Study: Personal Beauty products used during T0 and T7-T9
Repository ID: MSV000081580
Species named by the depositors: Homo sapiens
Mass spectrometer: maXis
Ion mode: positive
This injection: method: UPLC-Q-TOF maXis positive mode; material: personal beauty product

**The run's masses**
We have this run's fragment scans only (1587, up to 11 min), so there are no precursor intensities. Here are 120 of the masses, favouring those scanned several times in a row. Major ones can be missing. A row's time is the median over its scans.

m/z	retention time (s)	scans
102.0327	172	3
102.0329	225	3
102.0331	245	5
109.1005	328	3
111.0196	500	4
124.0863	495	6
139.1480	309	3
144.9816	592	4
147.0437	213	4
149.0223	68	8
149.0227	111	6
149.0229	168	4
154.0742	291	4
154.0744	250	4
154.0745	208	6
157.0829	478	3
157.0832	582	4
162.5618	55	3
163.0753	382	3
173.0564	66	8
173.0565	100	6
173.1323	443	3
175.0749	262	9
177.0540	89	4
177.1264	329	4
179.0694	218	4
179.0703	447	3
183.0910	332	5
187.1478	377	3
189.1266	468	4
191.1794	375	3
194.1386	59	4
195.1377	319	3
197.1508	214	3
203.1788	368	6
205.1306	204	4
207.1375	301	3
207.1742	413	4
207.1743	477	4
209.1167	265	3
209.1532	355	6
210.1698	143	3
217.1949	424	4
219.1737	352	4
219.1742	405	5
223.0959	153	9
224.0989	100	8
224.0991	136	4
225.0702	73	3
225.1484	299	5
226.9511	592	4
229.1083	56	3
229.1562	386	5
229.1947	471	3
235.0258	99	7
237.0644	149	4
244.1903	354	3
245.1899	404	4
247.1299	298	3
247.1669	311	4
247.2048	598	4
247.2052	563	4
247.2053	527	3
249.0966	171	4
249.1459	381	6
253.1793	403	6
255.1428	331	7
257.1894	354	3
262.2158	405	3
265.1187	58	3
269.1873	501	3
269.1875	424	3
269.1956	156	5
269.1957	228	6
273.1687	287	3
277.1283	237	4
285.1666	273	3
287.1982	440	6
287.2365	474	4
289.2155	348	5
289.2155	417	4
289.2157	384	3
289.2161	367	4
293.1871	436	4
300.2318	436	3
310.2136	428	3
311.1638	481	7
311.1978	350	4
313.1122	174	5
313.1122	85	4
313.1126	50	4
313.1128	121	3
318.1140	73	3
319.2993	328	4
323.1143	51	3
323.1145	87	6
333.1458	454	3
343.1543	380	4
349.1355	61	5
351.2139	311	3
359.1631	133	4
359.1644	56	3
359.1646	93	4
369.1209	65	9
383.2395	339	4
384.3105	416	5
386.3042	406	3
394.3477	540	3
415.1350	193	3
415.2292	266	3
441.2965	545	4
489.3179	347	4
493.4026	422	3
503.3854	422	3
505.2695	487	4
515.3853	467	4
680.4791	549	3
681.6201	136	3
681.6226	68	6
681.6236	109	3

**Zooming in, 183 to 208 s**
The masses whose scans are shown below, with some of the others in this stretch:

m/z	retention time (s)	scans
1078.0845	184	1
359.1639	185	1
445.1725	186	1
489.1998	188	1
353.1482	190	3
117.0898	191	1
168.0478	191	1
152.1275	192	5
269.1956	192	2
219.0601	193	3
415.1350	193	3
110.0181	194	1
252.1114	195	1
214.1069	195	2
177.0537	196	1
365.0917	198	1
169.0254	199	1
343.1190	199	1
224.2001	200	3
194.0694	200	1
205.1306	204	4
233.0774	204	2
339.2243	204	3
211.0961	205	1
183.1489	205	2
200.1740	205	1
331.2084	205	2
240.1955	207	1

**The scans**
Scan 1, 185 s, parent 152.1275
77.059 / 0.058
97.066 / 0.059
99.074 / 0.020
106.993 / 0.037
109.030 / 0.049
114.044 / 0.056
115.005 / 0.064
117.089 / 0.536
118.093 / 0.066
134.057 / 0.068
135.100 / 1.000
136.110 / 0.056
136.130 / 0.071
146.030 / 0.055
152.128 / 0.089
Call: Best ion formula, uncertain: C6H18NO3+. This ion alone may not settle the call.
Assigned peaks:
152.128: C6H18NO3+ precursor
135.100: C6H15O3+ loss of NH3
77.059: C3H9O2+ loss of C3H9NO

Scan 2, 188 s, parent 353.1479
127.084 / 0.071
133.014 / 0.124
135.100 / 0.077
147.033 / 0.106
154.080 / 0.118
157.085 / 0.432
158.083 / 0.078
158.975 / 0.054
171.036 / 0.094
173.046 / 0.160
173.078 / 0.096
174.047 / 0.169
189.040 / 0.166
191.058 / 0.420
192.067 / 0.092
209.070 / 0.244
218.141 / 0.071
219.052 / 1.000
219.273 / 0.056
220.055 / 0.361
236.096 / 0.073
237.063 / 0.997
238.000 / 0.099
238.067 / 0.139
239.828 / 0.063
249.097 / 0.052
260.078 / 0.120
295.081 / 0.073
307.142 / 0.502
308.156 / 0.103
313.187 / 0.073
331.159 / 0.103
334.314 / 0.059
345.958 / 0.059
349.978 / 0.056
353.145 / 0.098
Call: Best ion formula, uncertain: C20H21N2O4+.
Assigned peaks:
353.145: C20H21N2O4+ precursor
307.142: C19H19N2O2+ loss of CH2O2
209.070: C13H9N2O+
192.067: C10H10NO3+
157.085: C8H13O3+

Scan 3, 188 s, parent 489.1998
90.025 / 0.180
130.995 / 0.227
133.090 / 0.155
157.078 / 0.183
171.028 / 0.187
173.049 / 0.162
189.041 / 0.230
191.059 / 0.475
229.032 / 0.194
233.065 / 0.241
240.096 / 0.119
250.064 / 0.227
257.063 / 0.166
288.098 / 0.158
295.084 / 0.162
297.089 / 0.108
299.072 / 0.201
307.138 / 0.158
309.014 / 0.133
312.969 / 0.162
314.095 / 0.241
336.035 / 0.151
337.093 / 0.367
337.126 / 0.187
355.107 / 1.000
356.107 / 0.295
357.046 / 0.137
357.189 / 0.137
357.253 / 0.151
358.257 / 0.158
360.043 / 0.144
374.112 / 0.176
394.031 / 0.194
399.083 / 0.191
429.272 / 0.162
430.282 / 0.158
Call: Tentative formulas, best first: C23H29N4O8+ 0.11.

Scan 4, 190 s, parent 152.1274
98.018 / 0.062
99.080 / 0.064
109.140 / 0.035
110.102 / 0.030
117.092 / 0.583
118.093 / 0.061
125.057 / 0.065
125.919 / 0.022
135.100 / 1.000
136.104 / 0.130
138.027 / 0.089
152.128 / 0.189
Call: C6H18NO3+; most likely C6H14O3 as [M+NH4]+. No structure assigned. Class: Organooxygen compounds.
Possible structures for C6H14O3 [M+NH4]+ (probability):
1,1'-oxydi-2-propanol, CC(O)COCC(C)O (0.17)
poly(propylene glycol) macromolecule, CC(O)COC(C)CO (0.12)
3-(3-hydroxypropoxy)propan-1-ol, OCCCOCCCO (0.07)
none of these (0.64)
Assigned peaks:
152.128: C6H18NO3+ precursor
135.100: C6H15O3+ loss of NH3
117.092: C6H13O2+ loss of H2O + NH3
99.080: C6H11O+ loss of 2 H2O + NH3

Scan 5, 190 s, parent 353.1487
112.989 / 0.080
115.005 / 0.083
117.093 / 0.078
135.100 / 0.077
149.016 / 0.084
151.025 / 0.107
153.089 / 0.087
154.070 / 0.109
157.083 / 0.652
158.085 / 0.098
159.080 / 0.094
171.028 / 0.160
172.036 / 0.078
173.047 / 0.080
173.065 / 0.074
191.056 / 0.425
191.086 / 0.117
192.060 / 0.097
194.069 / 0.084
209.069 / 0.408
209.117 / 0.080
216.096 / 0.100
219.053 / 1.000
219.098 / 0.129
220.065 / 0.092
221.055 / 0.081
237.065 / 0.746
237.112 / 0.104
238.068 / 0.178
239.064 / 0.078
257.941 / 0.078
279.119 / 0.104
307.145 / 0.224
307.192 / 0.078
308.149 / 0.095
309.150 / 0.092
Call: Best ion formula, uncertain: C20H21N2O4+. A better scan would help confirm this.
Assigned peaks:
307.145: C19H19N2O2+ loss of CH2O2
237.112: C13H17O4+
237.065: C14H9N2O2+
221.055: C10H9N2O4+
209.117: C12H17O3+
191.086: C15H11+
159.080: C11H11O+

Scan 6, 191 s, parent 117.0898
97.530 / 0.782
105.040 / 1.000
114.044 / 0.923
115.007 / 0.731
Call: Best ion formula, uncertain: C6H13O2+. Some main peaks are unassigned, so the spectrum may be mixed.

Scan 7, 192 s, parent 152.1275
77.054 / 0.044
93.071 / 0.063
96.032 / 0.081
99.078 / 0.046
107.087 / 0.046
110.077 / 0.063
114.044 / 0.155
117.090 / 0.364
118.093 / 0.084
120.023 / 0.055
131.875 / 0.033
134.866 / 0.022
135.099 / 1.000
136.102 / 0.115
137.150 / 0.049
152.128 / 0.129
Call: Mass differences fit H2O + NH3 to 117.090.

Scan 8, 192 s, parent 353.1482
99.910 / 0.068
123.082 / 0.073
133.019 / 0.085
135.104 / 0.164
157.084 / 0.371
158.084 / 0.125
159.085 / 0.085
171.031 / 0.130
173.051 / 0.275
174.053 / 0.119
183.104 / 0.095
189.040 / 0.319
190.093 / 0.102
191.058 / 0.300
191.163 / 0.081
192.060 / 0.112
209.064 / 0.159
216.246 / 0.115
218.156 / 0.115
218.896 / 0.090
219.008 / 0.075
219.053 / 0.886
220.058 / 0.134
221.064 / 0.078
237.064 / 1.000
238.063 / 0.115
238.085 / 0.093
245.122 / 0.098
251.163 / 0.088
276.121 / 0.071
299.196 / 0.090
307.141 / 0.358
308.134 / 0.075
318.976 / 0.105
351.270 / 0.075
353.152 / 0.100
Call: Best ion formula, uncertain: C20H21N2O4+. A better scan would help confirm this.
Assigned peaks:
353.152: C20H21N2O4+ precursor
276.121: C15H18NO4+ loss of C5H3N
238.085: C15H12NO2+
237.064: C14H9N2O2+
123.082: C8H11O+

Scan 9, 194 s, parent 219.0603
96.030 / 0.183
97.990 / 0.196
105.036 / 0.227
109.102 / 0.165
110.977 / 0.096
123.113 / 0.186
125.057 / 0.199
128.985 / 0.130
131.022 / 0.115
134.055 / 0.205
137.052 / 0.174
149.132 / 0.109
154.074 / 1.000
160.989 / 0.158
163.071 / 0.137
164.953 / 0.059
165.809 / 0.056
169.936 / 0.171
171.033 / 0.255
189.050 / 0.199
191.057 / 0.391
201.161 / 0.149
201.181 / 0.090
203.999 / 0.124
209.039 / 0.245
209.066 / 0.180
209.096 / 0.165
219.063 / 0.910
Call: Mass differences fit CH2O to 189.050.

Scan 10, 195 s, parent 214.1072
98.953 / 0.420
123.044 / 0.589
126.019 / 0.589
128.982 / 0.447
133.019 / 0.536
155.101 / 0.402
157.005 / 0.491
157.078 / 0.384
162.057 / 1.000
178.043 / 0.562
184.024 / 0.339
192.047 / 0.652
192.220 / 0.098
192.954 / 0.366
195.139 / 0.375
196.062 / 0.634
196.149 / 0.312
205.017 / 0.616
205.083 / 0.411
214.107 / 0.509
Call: Mass differences fit C3H9NO2 to 123.044. Low-mass fragments fit 126.019 C5H4NO3+.

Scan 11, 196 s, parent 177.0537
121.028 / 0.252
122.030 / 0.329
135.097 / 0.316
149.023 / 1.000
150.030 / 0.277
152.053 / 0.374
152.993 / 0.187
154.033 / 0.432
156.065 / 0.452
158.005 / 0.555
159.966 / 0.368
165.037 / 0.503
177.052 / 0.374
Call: Best ion formula, uncertain: C10H9O3+. This spectrum alone may not be enough to confirm it. Some main peaks are unassigned, so the spectrum may be mixed.

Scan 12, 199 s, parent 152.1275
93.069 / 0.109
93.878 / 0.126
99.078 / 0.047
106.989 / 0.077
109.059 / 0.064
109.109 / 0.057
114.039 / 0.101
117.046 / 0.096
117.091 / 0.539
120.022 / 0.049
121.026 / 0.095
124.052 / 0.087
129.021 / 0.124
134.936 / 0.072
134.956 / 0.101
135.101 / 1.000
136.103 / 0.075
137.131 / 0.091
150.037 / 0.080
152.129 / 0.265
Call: C6H18NO3+; most likely C6H14O3 as [M+NH4]+. No structure assigned. A better scan would help confirm this.
Possible structures for C6H14O3 [M+NH4]+ (probability):
1,1'-oxydi-2-propanol, CC(O)COCC(C)O (0.12)
poly(propylene glycol) macromolecule, CC(O)COC(C)CO (0.09)
3-(3-hydroxypropoxy)propan-1-ol, OCCCOCCCO (0.05)
none of these (0.74)
Assigned peaks:
152.129: C6H18NO3+ precursor
135.101: C6H15O3+ loss of NH3
117.091: C6H13O2+ loss of H2O + NH3

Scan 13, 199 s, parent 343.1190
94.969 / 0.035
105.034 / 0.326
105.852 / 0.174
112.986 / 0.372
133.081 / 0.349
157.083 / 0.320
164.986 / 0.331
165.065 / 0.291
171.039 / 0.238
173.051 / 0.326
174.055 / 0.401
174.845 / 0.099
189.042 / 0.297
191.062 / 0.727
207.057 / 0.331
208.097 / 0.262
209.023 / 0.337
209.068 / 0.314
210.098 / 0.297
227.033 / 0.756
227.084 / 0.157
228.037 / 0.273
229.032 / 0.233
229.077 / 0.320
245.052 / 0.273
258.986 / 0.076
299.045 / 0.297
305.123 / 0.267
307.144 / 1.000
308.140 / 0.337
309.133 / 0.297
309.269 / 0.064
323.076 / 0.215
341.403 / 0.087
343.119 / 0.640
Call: Mass differences fit H2S to 309.133, HCl to 307.144. Low-mass fragments fit 171.039 C6H7N2O4+.

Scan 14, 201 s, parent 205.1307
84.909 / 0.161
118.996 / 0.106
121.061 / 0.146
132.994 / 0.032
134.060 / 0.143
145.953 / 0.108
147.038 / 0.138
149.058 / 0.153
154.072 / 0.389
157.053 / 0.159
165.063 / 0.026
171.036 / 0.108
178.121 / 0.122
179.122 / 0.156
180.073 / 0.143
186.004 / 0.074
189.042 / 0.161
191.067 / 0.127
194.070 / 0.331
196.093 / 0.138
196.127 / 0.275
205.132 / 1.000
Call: Best ion formula, uncertain: C10H18N2NaO+. A better scan would help confirm this. Some main peaks are unassigned, so the spectrum may be mixed.

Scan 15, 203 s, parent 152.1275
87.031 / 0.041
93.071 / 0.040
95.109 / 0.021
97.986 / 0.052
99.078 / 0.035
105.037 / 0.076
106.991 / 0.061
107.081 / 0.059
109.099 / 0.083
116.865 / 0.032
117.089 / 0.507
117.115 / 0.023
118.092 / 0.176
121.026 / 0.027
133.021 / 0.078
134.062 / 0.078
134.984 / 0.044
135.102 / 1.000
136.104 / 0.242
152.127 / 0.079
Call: Mass differences fit NH3 to 135.102, H2O + NH3 to 117.089. Low-mass fragments fit 135.102 C6H15O3+.

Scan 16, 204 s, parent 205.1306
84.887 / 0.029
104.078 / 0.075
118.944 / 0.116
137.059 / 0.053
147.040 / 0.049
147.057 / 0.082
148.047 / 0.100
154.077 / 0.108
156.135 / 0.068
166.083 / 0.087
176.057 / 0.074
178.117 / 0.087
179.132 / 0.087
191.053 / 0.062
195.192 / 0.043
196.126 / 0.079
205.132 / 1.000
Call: Best ion formula, uncertain: C10H18N2NaO+. A better scan would help confirm this.

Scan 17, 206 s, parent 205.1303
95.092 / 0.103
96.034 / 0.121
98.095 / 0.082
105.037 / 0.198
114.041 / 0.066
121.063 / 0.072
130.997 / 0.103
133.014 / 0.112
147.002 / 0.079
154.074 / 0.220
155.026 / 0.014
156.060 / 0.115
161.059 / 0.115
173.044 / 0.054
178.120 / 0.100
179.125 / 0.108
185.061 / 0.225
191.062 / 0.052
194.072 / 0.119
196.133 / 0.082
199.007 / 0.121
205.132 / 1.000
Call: Best ion formula, uncertain: C10H18N2NaO+. A better scan would help confirm this. Some main peaks are unassigned, so the spectrum may be mixed.

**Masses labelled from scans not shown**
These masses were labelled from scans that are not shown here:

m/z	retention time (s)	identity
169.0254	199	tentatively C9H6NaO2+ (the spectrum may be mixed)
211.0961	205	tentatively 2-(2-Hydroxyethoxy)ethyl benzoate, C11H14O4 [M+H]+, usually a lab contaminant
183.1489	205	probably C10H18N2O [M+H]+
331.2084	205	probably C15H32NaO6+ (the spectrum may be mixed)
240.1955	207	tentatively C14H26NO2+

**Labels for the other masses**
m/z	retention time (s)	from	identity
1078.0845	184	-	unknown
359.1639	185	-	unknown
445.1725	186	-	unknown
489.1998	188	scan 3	unknown
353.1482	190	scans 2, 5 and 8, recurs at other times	tentatively C20H21N2O4+ (perhaps background, or a peak's tail)
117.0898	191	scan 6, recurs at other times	tentatively C6H13O2+ (the spectrum may be mixed) (perhaps background, or a peak's tail)
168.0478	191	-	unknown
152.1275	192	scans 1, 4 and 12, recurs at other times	probably C6H14O3 [M+NH4]+ (perhaps background, or a peak's tail)
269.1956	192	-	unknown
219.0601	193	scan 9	unknown
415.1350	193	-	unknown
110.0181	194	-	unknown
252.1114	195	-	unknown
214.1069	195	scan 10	unknown
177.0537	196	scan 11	tentatively C10H9O3+ (the spectrum may be mixed)
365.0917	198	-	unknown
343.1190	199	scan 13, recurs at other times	unknown (perhaps background, or a peak's tail)
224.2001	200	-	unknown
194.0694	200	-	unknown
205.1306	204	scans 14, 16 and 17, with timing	probably [M+Na]+ of the molecule that gives 183.1489 (C10H18N2O)
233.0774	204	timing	probably [M+Na]+ of the molecule that gives 211.0961 (tentatively 2-(2-Hydroxyethoxy)ethyl benzoate), usually a lab contaminant
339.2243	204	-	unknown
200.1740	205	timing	probably [M+NH4]+ of the molecule that gives 183.1489 (C10H18N2O)

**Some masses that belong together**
- At 205 s, 2 masses probably come from one molecule, tentatively 2-(2-Hydroxyethoxy)ethyl benzoate (C11H14O4), usually a lab contaminant: 211.0961 [M+H]+ and 233.0774 [M+Na]+.
- At 205 s, 3 masses probably come from one molecule, C10H18N2O: 183.1489 [M+H]+, 205.1306 [M+Na]+ and 200.1740 [M+NH4]+.